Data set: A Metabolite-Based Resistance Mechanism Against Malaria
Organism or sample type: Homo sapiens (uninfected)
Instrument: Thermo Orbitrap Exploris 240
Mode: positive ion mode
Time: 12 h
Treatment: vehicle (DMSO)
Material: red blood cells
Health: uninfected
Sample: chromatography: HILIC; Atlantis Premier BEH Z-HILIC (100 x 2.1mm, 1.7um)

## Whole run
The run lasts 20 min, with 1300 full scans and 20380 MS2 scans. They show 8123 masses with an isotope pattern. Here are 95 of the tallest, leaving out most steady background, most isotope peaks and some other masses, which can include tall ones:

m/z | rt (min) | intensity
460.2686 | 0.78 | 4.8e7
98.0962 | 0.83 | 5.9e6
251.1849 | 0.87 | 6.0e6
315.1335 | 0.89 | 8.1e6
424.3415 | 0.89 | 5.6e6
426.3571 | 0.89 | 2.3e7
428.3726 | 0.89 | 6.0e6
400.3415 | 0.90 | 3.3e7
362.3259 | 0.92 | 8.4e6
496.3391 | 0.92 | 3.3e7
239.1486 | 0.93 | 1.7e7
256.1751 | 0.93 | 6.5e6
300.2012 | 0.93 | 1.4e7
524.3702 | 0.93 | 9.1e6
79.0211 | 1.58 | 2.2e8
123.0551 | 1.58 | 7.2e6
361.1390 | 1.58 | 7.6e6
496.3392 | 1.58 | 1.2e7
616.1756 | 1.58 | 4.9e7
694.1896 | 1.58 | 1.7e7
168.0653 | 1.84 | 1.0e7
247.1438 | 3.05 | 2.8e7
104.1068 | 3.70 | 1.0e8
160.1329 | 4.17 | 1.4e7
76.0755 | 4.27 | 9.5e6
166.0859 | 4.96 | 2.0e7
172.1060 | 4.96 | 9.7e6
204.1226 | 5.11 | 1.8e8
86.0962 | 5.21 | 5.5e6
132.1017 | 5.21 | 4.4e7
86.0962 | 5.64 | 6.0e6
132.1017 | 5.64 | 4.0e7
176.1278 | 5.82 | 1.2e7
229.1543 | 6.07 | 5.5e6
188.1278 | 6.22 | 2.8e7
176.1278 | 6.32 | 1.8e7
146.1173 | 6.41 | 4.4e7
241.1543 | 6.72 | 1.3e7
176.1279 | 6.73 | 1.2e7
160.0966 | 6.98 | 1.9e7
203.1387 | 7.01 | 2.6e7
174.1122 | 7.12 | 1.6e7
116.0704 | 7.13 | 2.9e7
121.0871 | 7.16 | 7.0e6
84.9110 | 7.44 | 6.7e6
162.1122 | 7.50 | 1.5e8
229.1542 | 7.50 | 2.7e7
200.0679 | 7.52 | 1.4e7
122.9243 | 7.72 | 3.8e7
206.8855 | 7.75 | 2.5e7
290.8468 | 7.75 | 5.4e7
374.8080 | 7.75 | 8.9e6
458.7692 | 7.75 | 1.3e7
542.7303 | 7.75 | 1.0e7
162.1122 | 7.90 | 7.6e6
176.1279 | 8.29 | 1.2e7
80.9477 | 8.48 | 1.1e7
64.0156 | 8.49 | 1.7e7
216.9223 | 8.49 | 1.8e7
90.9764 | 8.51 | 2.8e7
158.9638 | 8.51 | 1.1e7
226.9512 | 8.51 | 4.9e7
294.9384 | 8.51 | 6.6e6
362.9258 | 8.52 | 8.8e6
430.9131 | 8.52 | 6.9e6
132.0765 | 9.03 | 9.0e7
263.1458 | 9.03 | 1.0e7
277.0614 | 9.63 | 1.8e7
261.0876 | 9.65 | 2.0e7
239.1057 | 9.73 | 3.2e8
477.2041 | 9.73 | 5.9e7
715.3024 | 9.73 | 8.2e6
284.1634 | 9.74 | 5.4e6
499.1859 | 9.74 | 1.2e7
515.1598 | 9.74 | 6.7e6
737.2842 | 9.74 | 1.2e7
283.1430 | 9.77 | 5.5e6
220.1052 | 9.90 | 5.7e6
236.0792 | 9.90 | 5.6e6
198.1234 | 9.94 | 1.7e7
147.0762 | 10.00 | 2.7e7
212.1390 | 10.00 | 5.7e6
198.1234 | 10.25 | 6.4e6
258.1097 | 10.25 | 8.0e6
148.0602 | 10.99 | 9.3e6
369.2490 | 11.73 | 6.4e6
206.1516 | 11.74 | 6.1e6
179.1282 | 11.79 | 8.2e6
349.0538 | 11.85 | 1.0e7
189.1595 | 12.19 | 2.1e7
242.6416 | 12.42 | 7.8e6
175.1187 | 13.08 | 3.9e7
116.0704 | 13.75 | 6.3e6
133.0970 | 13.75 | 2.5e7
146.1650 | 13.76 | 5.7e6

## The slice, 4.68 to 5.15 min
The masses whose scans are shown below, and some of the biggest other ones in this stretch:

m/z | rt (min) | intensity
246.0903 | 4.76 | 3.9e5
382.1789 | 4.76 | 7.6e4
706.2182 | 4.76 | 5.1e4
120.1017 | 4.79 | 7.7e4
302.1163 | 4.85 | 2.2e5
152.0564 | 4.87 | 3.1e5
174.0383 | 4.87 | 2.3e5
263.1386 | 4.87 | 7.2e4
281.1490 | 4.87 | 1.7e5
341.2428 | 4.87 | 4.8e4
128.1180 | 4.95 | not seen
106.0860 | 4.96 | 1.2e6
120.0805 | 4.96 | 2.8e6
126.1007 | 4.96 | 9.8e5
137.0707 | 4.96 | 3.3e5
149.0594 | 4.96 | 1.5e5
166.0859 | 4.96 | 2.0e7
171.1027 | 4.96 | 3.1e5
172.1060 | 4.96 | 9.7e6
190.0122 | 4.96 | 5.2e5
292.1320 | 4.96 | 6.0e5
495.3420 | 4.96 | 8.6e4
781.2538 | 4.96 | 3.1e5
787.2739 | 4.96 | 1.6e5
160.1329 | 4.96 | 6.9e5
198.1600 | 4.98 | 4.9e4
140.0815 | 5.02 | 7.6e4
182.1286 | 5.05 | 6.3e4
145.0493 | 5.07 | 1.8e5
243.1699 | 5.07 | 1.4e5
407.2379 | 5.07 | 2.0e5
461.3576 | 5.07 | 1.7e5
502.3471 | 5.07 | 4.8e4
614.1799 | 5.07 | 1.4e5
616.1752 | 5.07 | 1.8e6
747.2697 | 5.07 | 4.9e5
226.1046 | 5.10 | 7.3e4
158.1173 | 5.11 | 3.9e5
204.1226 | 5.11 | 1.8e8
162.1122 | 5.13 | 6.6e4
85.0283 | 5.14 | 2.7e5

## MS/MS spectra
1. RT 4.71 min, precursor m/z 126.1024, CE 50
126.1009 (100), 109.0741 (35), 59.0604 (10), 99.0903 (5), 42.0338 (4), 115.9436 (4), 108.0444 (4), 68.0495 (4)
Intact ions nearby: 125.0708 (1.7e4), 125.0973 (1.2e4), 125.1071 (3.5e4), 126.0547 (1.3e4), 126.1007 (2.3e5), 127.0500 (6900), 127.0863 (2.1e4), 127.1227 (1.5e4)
Unknown.

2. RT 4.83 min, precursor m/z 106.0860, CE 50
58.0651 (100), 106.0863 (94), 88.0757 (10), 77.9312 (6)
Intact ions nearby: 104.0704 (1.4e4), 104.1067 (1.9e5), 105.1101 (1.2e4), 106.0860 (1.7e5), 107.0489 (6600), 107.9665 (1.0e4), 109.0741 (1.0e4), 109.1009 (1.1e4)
Ion C4H12NO2+, likely [M+H]+ of C4H11NO2; structure open. Estimated probability 0.82.
Peaks:
- 106.0863 precursor
- 88.0757 C4H10NO+ (H2O lost)
- 58.0651 C3H8N+ (CH4O2 lost)
Structure candidates, most likely first:
- 0.14 Threoninol, CC(O)C(N)CO as [M+H]+
- 0.07 4-Hydroxy-2-butanone, CC(=O)CCO as [M+NH4]+
- 0.03 2-aminopropoxymethanol, CC(N)COCO as [M+H]+
- 0.76 none of these

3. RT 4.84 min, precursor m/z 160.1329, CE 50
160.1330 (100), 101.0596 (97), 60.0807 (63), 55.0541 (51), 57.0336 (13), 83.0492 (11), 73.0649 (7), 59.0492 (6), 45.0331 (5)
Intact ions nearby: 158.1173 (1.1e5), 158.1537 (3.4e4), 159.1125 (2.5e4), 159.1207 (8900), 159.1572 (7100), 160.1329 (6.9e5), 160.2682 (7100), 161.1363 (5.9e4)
Composition C8H18NO2+; not identified further. Estimated probability 1.00.
Peaks:
- 160.1330 precursor
- 101.0596 C5H9O2+ (C3H9N lost)
- 83.0492 C5H7O+
- 73.0649 C4H9O+ (C4H9NO lost)
- 60.0807 C3H10N+
- 59.0492 C3H7O+
- 57.0336 C3H5O+
- 55.0541 C4H7+
- 45.0331 C2H5O+

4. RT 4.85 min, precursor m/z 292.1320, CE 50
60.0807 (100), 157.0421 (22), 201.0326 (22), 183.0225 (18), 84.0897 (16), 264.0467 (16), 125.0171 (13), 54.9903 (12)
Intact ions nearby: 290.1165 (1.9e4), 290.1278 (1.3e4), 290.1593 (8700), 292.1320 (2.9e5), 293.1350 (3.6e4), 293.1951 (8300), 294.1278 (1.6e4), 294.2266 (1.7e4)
Ranked ion formulas (unconfirmed): C11H22N3O4S+, score 0.14.

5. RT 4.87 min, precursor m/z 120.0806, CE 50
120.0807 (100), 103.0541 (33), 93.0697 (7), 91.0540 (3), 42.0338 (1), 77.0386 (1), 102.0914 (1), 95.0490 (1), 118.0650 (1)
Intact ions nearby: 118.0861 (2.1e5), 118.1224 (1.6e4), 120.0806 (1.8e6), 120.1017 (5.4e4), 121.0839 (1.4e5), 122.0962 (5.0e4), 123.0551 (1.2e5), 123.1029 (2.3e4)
Composition C8H10N+; not identified further. May be an in-source fragment. Estimated probability 1.00.
Peaks:
- 120.0807 precursor
- 103.0541 C8H7+ (NH3 lost)
- 93.0697 C7H9+ (HCN lost)
- 91.0540 C7H7+ (CH3N lost)
- 77.0386 C6H5+ (C2H5N lost)
- 42.0338 C2H4N+ (C6H6 lost)

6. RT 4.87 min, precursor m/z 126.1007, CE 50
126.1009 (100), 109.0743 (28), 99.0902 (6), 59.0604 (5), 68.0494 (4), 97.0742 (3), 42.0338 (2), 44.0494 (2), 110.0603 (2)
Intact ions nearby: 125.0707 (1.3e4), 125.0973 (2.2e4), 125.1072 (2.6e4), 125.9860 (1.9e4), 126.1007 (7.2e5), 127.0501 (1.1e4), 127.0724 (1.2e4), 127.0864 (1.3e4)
Precursor loses NH3 to 109.0743, HCN to 99.0902.

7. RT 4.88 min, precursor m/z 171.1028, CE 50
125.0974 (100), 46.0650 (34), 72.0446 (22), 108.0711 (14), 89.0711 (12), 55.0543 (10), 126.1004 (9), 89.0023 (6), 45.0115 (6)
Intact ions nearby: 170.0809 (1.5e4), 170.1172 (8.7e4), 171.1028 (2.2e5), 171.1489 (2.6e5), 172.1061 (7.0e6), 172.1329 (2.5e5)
Precursor loses CH2O2 to 125.0974. The spectrum may be mixed.

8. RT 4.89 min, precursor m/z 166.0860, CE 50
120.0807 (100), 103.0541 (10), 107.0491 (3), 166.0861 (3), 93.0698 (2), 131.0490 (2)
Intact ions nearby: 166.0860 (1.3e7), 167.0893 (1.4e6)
Neutral formula C9H11NO2 ([M+H]+); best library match Phenylalanine, SMILES NC(Cc1ccccc1)C(=O)O.
Peaks:
- 166.0861 precursor
- 131.0490 C9H7O+ (H2O + NH3 lost)
- 120.0807 C8H10N+ (CH2O2 lost)
- 107.0491 C7H7O+ (C2H5NO lost)
- 103.0541 C8H7+ (CH5NO2 lost)
- 93.0698 C7H9+ (C2H3NO2 lost)

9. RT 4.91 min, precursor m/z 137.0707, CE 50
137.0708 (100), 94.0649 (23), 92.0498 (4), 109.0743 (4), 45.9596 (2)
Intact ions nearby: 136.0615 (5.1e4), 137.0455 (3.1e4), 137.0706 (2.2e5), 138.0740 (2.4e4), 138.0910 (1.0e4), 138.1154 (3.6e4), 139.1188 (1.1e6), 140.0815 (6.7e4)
Composition C7H9N2O+; not identified further. Estimated probability 1.00.
Peaks:
- 137.0708 precursor
- 94.0649 C6H8N+ (HNCO lost)
- 92.0498 C6H6N+ (CH3NO lost)

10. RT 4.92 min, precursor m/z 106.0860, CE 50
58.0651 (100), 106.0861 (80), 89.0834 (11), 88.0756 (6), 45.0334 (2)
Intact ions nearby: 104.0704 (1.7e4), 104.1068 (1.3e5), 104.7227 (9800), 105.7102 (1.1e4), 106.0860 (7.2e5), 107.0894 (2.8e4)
Ion C4H12NO2+, likely [M+H]+ of C4H11NO2; structure open. Estimated probability 0.92.
Peaks:
- 106.0861 precursor
- 88.0756 C4H10NO+ (H2O lost)
- 58.0651 C3H8N+ (CH4O2 lost)
Structure candidates for C4H11NO2 [M+H]+, most likely first:
- 0.49 2-hydroxy-N,N-dimethylethanamine oxide, C[N+](C)([O-])CCO
- 0.51 none of these

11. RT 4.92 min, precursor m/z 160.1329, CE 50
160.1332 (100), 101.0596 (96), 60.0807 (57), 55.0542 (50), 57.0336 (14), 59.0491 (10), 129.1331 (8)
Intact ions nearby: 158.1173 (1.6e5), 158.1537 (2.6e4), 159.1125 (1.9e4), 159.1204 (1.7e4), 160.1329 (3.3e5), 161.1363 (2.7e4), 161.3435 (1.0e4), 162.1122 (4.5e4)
Composition C8H18NO2+; not identified further. Estimated probability 1.00.
Peaks:
- 160.1332 precursor
- 101.0596 C5H9O2+ (C3H9N lost)
- 60.0807 C3H10N+
- 59.0491 C3H7O+
- 57.0336 C3H5O+
- 55.0542 C4H7+

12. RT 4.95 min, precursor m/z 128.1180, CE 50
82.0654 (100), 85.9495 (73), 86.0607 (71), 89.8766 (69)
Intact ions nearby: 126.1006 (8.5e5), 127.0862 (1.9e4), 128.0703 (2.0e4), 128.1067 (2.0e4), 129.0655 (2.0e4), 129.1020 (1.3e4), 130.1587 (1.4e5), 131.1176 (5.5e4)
Ion C6H14N3+, likely [M+H]+ of C6H13N3; structure open.

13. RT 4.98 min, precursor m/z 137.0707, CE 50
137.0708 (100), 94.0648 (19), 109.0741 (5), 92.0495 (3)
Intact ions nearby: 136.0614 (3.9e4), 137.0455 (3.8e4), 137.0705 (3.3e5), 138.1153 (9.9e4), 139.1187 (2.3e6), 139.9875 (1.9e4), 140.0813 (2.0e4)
Composition C7H9N2O+; not identified further. Estimated probability 1.00.
Peaks:
- 137.0708 precursor
- 94.0648 C6H8N+ (HNCO lost)
- 92.0495 C6H6N+ (CH3NO lost)

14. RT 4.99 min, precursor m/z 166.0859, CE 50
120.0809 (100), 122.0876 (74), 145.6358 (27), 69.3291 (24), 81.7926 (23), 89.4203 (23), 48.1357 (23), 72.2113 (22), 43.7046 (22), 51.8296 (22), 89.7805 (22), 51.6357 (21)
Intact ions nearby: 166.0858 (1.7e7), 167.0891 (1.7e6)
Composition C9H12NO2+; not identified further. A better scan would help confirm this. Some main peaks are unassigned, so the spectrum may be mixed.

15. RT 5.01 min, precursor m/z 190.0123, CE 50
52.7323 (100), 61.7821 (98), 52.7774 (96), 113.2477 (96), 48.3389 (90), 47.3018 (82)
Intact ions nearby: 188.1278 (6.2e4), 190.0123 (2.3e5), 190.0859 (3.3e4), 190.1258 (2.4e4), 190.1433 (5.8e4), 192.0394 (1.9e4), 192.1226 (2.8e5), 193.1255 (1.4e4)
Composition C5H5KN5O+; not identified further. This ion alone may not settle the call. Some main peaks are unassigned, so the spectrum may be mixed.

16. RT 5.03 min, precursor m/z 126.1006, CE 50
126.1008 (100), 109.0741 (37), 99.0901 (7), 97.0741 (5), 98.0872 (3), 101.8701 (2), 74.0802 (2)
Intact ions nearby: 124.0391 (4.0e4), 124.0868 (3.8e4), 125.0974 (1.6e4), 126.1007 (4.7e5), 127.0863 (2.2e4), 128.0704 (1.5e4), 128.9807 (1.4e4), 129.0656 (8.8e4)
Precursor loses NH3 to 109.0741, HCN to 99.0901.

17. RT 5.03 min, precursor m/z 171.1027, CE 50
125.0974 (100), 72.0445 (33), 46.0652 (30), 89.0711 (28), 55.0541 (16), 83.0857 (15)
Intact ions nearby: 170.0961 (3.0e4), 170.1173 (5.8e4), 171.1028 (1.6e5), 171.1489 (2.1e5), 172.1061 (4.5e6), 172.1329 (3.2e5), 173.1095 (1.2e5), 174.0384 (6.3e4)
Precursor loses CH2O2 to 125.0974. The spectrum may be mixed.

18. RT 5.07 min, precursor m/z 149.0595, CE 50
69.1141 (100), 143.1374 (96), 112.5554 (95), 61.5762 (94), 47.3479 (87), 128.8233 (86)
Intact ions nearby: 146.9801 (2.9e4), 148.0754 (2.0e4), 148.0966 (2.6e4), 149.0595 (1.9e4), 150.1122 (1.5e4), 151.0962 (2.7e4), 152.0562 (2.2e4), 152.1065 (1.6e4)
Composition C9H9O2+; not identified further. A better scan would help confirm this. Some main peaks are unassigned, so the spectrum may be mixed.

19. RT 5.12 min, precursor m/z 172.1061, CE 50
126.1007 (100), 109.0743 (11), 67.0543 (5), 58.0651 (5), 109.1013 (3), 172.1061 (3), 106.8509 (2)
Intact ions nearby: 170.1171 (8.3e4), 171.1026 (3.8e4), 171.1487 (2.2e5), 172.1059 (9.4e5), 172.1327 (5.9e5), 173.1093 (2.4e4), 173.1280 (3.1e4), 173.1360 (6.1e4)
Precursor loses CH2O2 to 126.1007.

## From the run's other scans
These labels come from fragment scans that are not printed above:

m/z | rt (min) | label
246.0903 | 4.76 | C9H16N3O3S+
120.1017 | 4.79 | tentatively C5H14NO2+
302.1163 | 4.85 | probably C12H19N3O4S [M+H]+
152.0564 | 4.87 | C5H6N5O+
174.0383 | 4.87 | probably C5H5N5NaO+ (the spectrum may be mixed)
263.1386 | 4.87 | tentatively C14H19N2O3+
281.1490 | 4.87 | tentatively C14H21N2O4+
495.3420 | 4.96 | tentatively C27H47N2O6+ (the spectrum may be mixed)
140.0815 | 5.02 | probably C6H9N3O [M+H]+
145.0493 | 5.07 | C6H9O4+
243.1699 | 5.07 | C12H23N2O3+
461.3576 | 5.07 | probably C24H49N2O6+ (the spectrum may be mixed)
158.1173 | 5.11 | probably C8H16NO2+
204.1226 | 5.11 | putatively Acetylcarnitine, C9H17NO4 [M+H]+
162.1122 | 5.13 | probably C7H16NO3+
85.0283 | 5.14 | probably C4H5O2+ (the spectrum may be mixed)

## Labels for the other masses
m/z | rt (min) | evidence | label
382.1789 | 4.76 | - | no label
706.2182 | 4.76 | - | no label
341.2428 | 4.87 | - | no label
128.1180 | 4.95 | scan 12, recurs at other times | probably C6H13N3 [M+H]+ (not in the survey scan, so doubtful) (perhaps background, or a peak's tail)
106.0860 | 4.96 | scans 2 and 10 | probably C4H11NO2 [M+H]+
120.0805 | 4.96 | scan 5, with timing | C8H10N+, probably an in-source fragment of the molecule that gives 166.0859 (putatively Phenylalanine)
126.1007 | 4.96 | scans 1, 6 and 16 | no label
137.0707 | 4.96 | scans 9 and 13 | C7H9N2O+
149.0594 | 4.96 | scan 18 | probably C9H9O2+ (the spectrum may be mixed)
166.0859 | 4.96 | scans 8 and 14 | putatively Phenylalanine, C9H11NO2 [M+H]+
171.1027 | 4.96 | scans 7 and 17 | no label
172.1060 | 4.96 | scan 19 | no label
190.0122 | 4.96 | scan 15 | probably C5H5KN5O+ (the spectrum may be mixed)
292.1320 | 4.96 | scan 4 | no label
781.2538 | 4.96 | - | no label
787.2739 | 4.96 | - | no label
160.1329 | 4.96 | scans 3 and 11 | C8H18NO2+
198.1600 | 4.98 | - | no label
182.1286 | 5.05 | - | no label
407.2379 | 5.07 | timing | probably [2M+H]+ of the molecule that gives 204.1226 (putatively Acetylcarnitine)
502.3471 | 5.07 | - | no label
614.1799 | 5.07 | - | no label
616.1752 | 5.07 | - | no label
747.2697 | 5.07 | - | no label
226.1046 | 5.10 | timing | probably [M+Na]+ of the molecule that gives 204.1226 (putatively Acetylcarnitine)

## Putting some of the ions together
- At 4.96 min, 2 masses probably come from one molecule, putatively Phenylalanine (C9H11NO2): 166.0859 [M+H]+ and 120.0805 fragment.
- At 5.11 min, 3 masses probably come from one molecule, putatively Acetylcarnitine (C9H17NO4): 204.1226 [M+H]+, 226.1046 [M+Na]+ and 407.2379 [2M+H]+.